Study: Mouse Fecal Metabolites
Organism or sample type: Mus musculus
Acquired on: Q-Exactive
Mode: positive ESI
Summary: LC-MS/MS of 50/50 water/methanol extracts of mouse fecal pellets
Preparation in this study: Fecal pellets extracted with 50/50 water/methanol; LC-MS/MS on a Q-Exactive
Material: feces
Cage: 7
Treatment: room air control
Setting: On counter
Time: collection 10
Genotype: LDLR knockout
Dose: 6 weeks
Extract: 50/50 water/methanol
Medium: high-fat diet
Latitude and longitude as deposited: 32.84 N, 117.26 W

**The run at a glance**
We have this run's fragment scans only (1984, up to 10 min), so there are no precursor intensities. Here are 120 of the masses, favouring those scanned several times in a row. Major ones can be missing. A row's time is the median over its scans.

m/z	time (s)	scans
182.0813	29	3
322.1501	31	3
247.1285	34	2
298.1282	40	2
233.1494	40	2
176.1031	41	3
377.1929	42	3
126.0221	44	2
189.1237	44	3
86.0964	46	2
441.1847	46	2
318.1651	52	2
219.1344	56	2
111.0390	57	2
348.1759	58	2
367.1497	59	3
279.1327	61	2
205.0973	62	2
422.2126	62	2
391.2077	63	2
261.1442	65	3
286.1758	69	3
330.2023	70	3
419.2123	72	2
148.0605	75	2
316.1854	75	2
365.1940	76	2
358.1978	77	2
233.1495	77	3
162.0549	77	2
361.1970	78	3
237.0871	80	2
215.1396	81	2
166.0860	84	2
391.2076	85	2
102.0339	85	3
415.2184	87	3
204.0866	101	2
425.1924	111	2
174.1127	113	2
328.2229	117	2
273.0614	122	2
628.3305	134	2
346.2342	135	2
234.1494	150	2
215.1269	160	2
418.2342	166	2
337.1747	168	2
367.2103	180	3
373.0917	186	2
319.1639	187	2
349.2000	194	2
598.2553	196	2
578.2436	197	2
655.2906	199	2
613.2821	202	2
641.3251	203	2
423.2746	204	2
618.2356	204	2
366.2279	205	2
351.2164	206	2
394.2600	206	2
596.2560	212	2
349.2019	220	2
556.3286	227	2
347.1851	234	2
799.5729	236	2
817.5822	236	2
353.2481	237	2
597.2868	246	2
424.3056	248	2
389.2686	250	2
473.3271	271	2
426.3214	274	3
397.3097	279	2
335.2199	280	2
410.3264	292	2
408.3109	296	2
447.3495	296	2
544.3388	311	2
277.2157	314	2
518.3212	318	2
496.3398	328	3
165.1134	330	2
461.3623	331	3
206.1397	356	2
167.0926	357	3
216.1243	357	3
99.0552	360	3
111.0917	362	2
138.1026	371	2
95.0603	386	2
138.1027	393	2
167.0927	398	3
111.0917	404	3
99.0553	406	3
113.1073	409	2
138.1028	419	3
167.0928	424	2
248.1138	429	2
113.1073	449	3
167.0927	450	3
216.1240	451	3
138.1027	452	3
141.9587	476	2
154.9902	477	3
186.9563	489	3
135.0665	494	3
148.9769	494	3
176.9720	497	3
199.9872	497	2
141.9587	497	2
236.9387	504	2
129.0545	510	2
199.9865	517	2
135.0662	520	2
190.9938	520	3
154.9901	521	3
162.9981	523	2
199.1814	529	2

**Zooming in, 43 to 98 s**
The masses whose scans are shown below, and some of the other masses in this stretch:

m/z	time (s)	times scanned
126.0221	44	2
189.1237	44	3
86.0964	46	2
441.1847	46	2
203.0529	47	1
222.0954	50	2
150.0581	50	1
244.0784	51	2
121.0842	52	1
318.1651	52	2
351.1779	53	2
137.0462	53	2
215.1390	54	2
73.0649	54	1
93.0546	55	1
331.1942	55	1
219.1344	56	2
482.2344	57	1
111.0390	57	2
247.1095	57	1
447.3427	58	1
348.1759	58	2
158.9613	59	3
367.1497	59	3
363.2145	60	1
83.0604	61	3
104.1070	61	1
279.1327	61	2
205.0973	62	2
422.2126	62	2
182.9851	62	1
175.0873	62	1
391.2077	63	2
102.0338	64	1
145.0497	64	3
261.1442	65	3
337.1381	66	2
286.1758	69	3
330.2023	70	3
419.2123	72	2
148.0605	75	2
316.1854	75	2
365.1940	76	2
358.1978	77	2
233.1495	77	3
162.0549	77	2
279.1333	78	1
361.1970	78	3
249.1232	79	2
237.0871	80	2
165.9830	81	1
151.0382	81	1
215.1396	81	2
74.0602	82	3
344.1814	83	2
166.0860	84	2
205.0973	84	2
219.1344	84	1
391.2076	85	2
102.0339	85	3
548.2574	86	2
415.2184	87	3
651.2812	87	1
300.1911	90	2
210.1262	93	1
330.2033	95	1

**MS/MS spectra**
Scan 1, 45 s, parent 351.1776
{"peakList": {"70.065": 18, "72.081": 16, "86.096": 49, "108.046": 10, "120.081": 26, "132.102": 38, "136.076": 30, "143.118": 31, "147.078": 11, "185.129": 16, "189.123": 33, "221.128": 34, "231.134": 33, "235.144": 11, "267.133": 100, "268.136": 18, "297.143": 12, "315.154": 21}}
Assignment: C14H27N2O8+; most likely C14H26N2O8 as [M+H]+. No structure assigned. Confidence 0.94.
Annotated peaks: m/z 70.065 C4H8N+ | m/z 72.081 C4H10N+ | m/z 86.096 C5H12N+ | m/z 120.081 C8H10N+ | m/z 132.102 C6H14NO2+ | m/z 136.076 C8H10NO+ | m/z 143.118 C7H15N2O+ | m/z 185.129 C9H17N2O2+ | m/z 189.123 C8H17N2O3+ | m/z 221.128 C12H17N2O2+ | m/z 231.134 C10H19N2O4+ | m/z 235.144 C13H19N2O2+ | m/z 267.133 C13H19N2O4+ | m/z 297.143 C14H21N2O5+ | m/z 315.154 C14H23N2O6+

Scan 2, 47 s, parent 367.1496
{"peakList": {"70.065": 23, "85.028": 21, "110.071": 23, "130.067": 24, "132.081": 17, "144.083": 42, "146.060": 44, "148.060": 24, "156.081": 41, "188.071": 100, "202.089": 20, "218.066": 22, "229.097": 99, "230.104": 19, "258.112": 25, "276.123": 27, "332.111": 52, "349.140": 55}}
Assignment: [M+H]+ of C17H22N2O7; probably 1-beta-D-Glucopyranosyl-L-tryptophan, NC(Cc1cn(C2OC(CO)C(O)C(O)C2O)c2ccccc12)C(=O)O or a near isomer. Confidence 0.82.
Annotated peaks: m/z 70.065 C4H8N+ | m/z 85.028 C4H5O2+ | m/z 132.081 C9H10N+ | m/z 146.060 C9H8NO+ | m/z 148.060 C5H10NO4+ | m/z 156.081 C11H10N+ | m/z 188.071 C11H10NO2+ | m/z 218.066 C8H12NO6+ | m/z 229.097 C13H13N2O2+ | m/z 230.104 C10H16NO5+ | m/z 258.112 C15H16NO3+ | m/z 276.123 C15H18NO4+ | m/z 332.111 C17H18NO6+ | m/z 349.140 C17H21N2O6+

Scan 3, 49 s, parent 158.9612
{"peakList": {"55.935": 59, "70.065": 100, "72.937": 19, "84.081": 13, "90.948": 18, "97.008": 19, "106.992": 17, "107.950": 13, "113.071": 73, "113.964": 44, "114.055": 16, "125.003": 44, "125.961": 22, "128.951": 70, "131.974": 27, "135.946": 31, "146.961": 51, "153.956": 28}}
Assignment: Likely iron adduct ion: FeC3H5NO3+. Confidence 0.97.

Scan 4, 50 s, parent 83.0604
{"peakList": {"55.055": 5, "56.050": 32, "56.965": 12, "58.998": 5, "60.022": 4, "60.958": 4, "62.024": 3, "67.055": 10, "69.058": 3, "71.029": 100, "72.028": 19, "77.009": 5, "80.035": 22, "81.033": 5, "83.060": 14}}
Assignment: Ion formula C4H7N2+; adduct and structure open. May be an in-source fragment. Much of the strong signal is not assigned to this ion.

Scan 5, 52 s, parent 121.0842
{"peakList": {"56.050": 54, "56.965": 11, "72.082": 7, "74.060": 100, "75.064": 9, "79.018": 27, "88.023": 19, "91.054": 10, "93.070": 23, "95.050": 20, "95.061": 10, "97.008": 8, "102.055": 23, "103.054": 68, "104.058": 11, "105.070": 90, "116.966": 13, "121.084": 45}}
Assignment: Ion formula C8H10N+; adduct and structure open. What was isolated is the M+1 isotope of that ion.

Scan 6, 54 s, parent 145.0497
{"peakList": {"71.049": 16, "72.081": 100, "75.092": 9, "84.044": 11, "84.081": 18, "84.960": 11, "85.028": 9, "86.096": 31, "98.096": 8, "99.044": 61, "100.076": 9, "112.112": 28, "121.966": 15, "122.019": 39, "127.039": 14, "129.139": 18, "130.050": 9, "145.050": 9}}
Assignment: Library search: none. No confident formula. Losses from the precursor: H2O to 127.039, CH2O2 to 99.044, C2H2O3 to 71.049. Small ions: 85.028 C4H5O2+, 84.044 C4H6NO+.

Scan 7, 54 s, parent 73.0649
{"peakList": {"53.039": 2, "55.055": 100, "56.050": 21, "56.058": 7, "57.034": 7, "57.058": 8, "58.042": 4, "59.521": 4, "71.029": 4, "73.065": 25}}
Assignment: C4H9O+; most likely C4H8O as [M+H]+. No structure assigned. Confidence 0.93. Likely class: Organooxygen compounds.
Annotated peaks: m/z 55.055 C4H7+ | m/z 57.034 C3H5O+ | m/z 73.065 precursor
Possible structures for C4H8O [M+H]+ (probability): 2-methylpropanal, CC(C)C=O, p=0.29 | Butanone, CCC(C)=O, p=0.16 | Butanal, CCCC=O, p=0.14 | not listed, p=0.41

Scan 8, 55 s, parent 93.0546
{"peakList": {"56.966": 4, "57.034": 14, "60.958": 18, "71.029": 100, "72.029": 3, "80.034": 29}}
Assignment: Ion formula C3H9O3+; adduct and structure open. Much of the strong signal is not assigned to this ion.

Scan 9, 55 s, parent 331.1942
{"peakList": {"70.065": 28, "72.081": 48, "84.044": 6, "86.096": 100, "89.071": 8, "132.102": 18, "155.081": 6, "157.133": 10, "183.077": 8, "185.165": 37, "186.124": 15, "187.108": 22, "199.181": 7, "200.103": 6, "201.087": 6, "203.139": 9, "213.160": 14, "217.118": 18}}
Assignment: C14H27N4O5+; most likely C14H26N4O5 as [M+H]+. No structure assigned. Confidence 0.96.
Annotated peaks: m/z 70.065 C4H8N+ | m/z 72.081 C4H10N+ | m/z 84.044 C4H6NO+ | m/z 86.096 C5H12N+ | m/z 89.071 C3H9N2O+ | m/z 132.102 C6H14NO2+ | m/z 155.081 C7H11N2O2+ | m/z 157.133 C8H17N2O+ | m/z 183.077 C8H11N2O3+ | m/z 185.165 C10H21N2O+ | m/z 186.124 C8H16N3O2+ | m/z 187.108 C8H15N2O3+ | m/z 199.181 C11H23N2O+ | m/z 200.103 C8H14N3O3+ | m/z 201.087 C8H13N2O4+ | m/z 203.139 C9H19N2O3+ | m/z 213.160 C11H21N2O2+ | m/z 217.118 C9H17N2O4+

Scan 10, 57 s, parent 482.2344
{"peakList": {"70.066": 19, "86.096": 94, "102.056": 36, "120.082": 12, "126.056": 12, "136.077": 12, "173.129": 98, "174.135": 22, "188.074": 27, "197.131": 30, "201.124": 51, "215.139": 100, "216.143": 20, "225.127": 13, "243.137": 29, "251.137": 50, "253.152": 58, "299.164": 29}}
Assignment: Tentative composition C19H36N3O11+. Confidence 0.56.
Annotated peaks: m/z 70.066 C4H8N+ | m/z 86.096 C5H12N+ | m/z 102.056 C4H8NO2+ | m/z 120.082 C8H10N+ | m/z 126.056 C6H8NO2+ | m/z 173.129 C8H17N2O2+ | m/z 197.131 C15H17+ | m/z 201.124 C9H17N2O3+ | m/z 215.139 C10H19N2O3+ | m/z 225.127 C16H17O+ | m/z 243.137 C16H19O2+ | m/z 251.137 C13H19N2O3+ | m/z 299.164 C17H21N3O2+•

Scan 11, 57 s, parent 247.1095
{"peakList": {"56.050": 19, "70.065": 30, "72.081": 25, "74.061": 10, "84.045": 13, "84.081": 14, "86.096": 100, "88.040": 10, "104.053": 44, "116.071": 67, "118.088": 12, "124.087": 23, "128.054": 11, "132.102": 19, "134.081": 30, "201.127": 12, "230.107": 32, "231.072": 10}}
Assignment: [M+H]+ of C10H18N2O3S; a weak lead is Methionylproline, CSCCC(N)C(=O)N1CCCC1C(=O)O or something close to it. Confidence 0.67. Likely class: Carboxylic acids and derivatives.
Annotated peaks: m/z 56.050 C3H6N+ | m/z 70.065 C4H8N+ | m/z 72.081 C4H10N+ | m/z 74.061 C3H8NO+ | m/z 84.045 C4H6NO+ | m/z 84.081 C5H10N+ | m/z 86.096 C5H12N+ | m/z 88.040 C3H6NO2+ | m/z 104.053 C4H10NS+ | m/z 116.071 C5H10NO2+ | m/z 132.102 C6H14NO2+ | m/z 134.081 C5H12NO3+

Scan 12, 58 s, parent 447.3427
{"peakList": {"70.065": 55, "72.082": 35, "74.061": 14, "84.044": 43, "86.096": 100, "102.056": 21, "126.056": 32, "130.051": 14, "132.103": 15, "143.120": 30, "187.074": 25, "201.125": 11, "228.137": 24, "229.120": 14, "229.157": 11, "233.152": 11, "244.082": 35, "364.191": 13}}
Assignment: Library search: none. Ranked ion formulas (unconfirmed): C23H47N2O6+ 0.27. Small ions: 102.056 C4H8NO2+, 86.096 C5H12N+, 84.044 C4H6NO+, 74.061 C3H8NO+, 72.082 C4H10N+, 70.065 C4H8N+. Often a marker: 86.096 (leucine or isoleucine immonium), 84.044 (glutamate or glutamine fragment), 70.065 (proline immonium); isomers are possible.

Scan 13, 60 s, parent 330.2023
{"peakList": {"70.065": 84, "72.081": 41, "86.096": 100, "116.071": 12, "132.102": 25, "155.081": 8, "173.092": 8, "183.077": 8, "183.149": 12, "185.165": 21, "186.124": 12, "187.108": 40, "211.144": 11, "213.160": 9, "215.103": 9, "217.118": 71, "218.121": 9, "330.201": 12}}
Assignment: C15H28N3O5+; most likely C15H27N3O5 as [M+H]+. No structure assigned. Confidence 0.83.
Annotated peaks: m/z 70.065 C4H8N+ | m/z 72.081 C4H10N+ | m/z 86.096 C5H12N+ | m/z 116.071 C5H10NO2+ | m/z 132.102 C6H14NO2+ | m/z 155.081 C7H11N2O2+ | m/z 173.092 C7H13N2O3+ | m/z 183.077 C8H11N2O3+ | m/z 183.149 C10H19N2O+ | m/z 185.165 C10H21N2O+ | m/z 186.124 C8H16N3O2+ | m/z 187.108 C8H15N2O3+ | m/z 211.144 C11H19N2O2+ | m/z 213.160 C11H21N2O2+ | m/z 215.103 C9H15N2O4+ | m/z 217.118 C9H17N2O4+ | m/z 330.201 precursor

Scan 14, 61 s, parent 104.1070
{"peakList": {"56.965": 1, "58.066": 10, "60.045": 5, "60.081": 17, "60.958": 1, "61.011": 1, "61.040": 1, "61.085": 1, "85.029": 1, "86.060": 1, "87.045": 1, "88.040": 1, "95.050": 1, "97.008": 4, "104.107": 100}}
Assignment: [M]+ of C5H14NO, probably Choline, C[N+](C)(C)CCO. Confidence 0.79. Likely class: Organonitrogen compounds. This scan alone may not settle the call.
Annotated peaks: m/z 58.066 C3H8N+ dimethyliminium | m/z 60.045 C2H6NO+ | m/z 60.081 C3H10N+ protonated trimethylamine | m/z 104.107 precursor
Possible structures for C5H14NO [M]+ (probability): Choline, C[N+](C)(C)CCO, p=0.79 | not listed, p=0.21

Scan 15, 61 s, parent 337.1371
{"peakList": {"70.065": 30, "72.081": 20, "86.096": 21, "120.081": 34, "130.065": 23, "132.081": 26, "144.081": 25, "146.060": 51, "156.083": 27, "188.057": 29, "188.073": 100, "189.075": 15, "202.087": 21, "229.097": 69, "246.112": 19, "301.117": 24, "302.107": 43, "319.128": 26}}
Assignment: C16H21N2O6+; most likely C16H20N2O6 as [M+H]+. No structure assigned. Confidence 0.93.
Annotated peaks: m/z 70.065 C4H8N+ | m/z 72.081 C4H10N+ | m/z 86.096 C5H12N+ | m/z 120.081 C8H10N+ | m/z 130.065 C9H8N+ | m/z 132.081 C9H10N+ | m/z 144.081 C10H10N+ | m/z 146.060 C9H8NO+ | m/z 188.057 C10H8N2O2+• | m/z 202.087 C12H12NO2+ | m/z 229.097 C13H13N2O2+ | m/z 246.112 C14H16NO3+ | m/z 301.117 C16H17N2O4+ | m/z 319.128 C16H19N2O5+

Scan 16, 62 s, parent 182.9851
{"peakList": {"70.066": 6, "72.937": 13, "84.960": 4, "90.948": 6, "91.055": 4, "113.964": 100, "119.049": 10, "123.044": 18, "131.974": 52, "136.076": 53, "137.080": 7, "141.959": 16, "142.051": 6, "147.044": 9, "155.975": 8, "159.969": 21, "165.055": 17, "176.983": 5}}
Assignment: Likely iron adduct ion: FeC5H7N2O2+. Confidence 0.77.

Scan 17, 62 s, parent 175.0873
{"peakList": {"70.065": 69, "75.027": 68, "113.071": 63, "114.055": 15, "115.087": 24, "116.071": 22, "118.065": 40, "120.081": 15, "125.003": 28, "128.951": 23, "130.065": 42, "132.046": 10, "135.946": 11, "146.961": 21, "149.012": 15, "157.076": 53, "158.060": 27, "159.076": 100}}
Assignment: C10H11N2O+; most likely C10H10N2O as [M+H]+. No structure assigned.

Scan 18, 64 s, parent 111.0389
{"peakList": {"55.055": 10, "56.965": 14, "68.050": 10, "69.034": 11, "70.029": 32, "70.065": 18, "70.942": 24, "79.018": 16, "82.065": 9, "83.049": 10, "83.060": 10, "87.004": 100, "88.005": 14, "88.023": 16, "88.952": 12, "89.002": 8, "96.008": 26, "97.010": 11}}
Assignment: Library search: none. No confident formula.

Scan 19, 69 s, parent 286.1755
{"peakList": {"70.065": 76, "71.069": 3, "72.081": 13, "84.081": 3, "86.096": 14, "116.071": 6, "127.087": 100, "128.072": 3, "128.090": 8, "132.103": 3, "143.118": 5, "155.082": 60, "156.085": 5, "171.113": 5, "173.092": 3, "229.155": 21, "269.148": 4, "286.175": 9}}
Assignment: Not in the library, but it fragments like diprotin A (CCC(C)C(N)C(=O)N1CCCC1C(=O)NC(C(=O)O)C(C)CC) offset by -56.0626 = -C4H8. Likely C13H23N3O4, observed as [M+H]+. Treat the relationship as a lead only.
Annotated peaks: m/z 70.065 C4H8N+ | m/z 72.081 C4H10N+ | m/z 84.081 C5H10N+ | m/z 86.096 C5H12N+ | m/z 116.071 C5H10NO2+ | m/z 127.087 C6H11N2O+ | m/z 155.082 C7H11N2O2+ | m/z 173.092 C7H13N2O3+ | m/z 229.155 C11H21N2O3+ | m/z 286.175 precursor

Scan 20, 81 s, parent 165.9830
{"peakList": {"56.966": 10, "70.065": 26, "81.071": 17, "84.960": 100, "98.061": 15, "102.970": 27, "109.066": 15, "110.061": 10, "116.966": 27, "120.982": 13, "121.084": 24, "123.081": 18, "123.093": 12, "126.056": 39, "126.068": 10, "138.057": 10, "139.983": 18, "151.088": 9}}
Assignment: Likely inorganic or metal-containing ion. This scan alone may not settle the call. Confidence 0.78.

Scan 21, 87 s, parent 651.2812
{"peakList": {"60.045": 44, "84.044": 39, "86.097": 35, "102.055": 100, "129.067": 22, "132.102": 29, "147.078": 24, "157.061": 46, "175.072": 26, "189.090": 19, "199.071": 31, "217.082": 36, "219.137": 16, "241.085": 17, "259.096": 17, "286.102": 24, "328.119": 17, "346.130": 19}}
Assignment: C25H43N6O14+; most likely C25H42N6O14 as [M+H]+. No structure assigned. Confidence 0.92.
Annotated peaks: m/z 60.045 C2H6NO+ | m/z 84.044 C4H6NO+ | m/z 86.097 C5H12N+ | m/z 102.055 C4H8NO2+ | m/z 132.102 C6H14NO2+ | m/z 147.078 C8H9N3+• | m/z 157.061 C6H9N2O3+ | m/z 199.071 C8H11N2O4+ | m/z 219.137 C14H19O2+ | m/z 241.085 C15H13O3+

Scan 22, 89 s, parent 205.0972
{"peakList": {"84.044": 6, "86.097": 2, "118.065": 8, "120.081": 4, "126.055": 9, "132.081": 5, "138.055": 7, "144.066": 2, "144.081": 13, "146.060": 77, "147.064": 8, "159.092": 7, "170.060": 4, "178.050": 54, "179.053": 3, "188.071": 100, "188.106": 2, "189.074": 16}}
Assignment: [M+H]+ of C11H12N2O2, probably Tryptophan, NC(Cc1c[nH]c2ccccc12)C(=O)O. Confidence 0.88. Likely class: Indoles and derivatives.
Annotated peaks: m/z 84.044 C4H6NO+ | m/z 118.065 C8H8N+ (*c1c[nH]c2ccccc12) | m/z 120.081 C8H10N+ | m/z 126.055 C6H8NO2+ | m/z 132.081 C9H10N+ (*Cc1c[nH]c2ccccc12) | m/z 138.055 C7H8NO2+ | m/z 144.081 C10H10N+ | m/z 146.060 C9H8NO+ | m/z 159.092 C10H11N2+ tryptophan immonium | m/z 188.071 C11H10NO2+
Possible structures for C11H12N2O2 [M+H]+ (probability): Tryptophan, NC(Cc1c[nH]c2ccccc12)C(=O)O, p=0.88 | not listed, p=0.12

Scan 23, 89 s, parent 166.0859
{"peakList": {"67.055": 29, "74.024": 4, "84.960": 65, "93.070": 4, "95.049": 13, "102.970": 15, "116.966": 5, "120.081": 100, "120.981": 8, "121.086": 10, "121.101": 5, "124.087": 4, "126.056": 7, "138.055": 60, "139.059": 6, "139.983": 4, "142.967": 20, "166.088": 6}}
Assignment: [M+H]+ of C9H11NO2, probably Phenylalanine, NC(Cc1ccccc1)C(=O)O. Confidence 0.71.
Annotated peaks: m/z 67.055 C5H7+ | m/z 74.024 C2H4NO2+ | m/z 93.070 C7H9+ (*Cc1ccccc1) | m/z 95.049 C6H7O+ | m/z 120.081 C8H10N+ phenylalanine immonium | m/z 138.055 C7H8NO2+ | m/z 166.088 precursor
Possible structures for C9H11NO2 [M+H]+ (probability): Phenylalanine, NC(Cc1ccccc1)C(=O)O, p=0.71 | 2-amino-2-cyclohepta-2,4,6-trien-1-ylacetic acid, NC(C(=O)O)C1C=CC=CC=C1, p=0.04 | not listed, p=0.25

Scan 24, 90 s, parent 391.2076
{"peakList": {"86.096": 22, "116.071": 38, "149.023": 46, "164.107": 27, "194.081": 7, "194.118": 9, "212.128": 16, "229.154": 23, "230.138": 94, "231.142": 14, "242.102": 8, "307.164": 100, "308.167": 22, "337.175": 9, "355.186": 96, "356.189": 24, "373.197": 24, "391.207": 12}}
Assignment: C17H31N2O8+; most likely C17H30N2O8 as [M+H]+. No structure assigned. This scan alone may not settle the call. Confidence 0.91.
Annotated peaks: m/z 86.096 C5H12N+ | m/z 116.071 C5H10NO2+ | m/z 149.023 C8H5O3+ | m/z 164.107 C10H14NO+ | m/z 194.081 C10H12NO3+ | m/z 194.118 C11H16NO2+ | m/z 212.128 C11H18NO3+ | m/z 229.154 C11H21N2O3+ | m/z 230.138 C11H20NO4+ | m/z 242.102 C11H16NO5+ | m/z 307.164 C16H23N2O4+ | m/z 337.175 C17H25N2O5+ | m/z 355.186 C17H27N2O6+ | m/z 373.197 C17H29N2O7+ | m/z 391.207 precursor
Possible structures for C17H30N2O8 [M+H]+ (probability): CC(C)CC(NCC(=O)C(O)C(O)C(O)CO)C(=O)N1CCCC1C(=O)O (in silico), p=0.13 | not listed, p=0.87

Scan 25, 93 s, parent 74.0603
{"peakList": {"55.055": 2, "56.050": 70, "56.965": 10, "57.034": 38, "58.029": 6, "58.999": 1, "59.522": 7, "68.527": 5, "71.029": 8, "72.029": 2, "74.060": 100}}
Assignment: C3H8NO+; most likely C3H7NO as [M+H]+. No structure assigned. Confidence 0.99.
Annotated peaks: m/z 56.050 C3H6N+ | m/z 57.034 C3H5O+ | m/z 58.029 C2H4NO+ | m/z 74.060 precursor
Possible structures for C3H7NO [M+H]+ (probability): Aminoacetone, CC(=O)CN, p=0.27 | Propanamide, CCC(N)=O, p=0.04 | 3-Aminopropanal, NCCC=O, p=0.03 | not listed, p=0.66

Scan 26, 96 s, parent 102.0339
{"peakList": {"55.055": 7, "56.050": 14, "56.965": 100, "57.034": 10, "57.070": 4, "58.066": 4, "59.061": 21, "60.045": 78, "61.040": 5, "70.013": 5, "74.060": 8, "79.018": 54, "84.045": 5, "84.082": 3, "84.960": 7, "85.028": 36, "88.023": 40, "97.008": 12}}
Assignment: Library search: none. No confident formula.

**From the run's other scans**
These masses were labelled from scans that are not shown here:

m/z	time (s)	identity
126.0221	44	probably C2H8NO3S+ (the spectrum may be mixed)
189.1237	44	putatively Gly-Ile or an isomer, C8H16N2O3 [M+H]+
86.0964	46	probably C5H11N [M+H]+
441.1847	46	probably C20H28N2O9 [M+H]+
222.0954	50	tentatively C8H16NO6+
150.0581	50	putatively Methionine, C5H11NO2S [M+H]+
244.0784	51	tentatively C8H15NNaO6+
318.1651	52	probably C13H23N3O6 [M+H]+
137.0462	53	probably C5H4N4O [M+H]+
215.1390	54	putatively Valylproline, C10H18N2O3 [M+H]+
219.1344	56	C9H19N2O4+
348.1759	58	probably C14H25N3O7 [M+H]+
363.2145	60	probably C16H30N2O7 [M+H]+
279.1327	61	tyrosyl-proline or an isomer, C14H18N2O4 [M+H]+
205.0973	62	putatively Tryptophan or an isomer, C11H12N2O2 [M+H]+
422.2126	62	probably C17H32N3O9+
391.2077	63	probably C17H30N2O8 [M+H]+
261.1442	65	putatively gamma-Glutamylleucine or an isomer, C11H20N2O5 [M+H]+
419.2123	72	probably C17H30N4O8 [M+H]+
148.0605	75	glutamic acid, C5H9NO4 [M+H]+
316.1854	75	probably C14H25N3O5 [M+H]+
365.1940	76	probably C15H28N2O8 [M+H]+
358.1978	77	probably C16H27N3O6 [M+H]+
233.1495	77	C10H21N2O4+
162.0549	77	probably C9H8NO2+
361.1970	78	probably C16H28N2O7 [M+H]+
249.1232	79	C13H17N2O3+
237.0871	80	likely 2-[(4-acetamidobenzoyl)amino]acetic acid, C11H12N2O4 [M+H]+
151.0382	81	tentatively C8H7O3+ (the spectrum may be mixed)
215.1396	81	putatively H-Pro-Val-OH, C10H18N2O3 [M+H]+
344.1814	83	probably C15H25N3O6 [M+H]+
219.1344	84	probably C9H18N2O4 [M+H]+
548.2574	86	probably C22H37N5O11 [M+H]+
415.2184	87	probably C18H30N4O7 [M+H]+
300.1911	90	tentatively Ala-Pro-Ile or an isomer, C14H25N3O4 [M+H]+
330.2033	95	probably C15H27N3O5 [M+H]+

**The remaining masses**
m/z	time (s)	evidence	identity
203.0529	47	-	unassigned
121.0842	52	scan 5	perhaps an isotope peak of C8H10N+
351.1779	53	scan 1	probably C14H26N2O8 [M+H]+
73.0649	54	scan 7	probably C4H8O [M+H]+
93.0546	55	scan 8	probably C3H9O3+ (the spectrum may be mixed)
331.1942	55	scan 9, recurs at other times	probably C14H26N4O5 [M+H]+ (perhaps background, or a peak's tail)
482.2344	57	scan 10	tentatively C19H36N3O11+
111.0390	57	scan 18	unassigned
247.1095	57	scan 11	tentatively Methionylproline or an isomer, C10H18N2O3S [M+H]+
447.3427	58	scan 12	unassigned
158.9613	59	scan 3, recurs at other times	probably an iron adduct ion (perhaps background, or a peak's tail)
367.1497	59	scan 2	likely 1-beta-D-Glucopyranosyl-L-tryptophan or an isomer, C17H22N2O7 [M+H]+
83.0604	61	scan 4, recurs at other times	probably C4H7N2+ (the spectrum may be mixed) (perhaps background, or a peak's tail)
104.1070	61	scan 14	likely Choline, C5H14NO [M]+
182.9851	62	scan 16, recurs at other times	probably an iron adduct ion (perhaps background, or a peak's tail)
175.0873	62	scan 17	probably C10H10N2O [M+H]+
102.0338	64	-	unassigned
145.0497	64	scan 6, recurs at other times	unassigned (perhaps background, or a peak's tail)
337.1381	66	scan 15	probably C16H20N2O6 [M+H]+
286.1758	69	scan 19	probably C13H23N3O4 [M+H]+
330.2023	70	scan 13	probably C15H27N3O5 [M+H]+
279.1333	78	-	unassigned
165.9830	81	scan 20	probably an inorganic or metal-containing ion
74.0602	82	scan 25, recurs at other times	probably C3H7NO [M+H]+ (perhaps background, or a peak's tail)
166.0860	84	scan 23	likely Phenylalanine, C9H11NO2 [M+H]+
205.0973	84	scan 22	likely Tryptophan, C11H12N2O2 [M+H]+
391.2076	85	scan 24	probably C17H30N2O8 [M+H]+
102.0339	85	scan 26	unassigned
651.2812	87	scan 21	probably C25H42N6O14 [M+H]+
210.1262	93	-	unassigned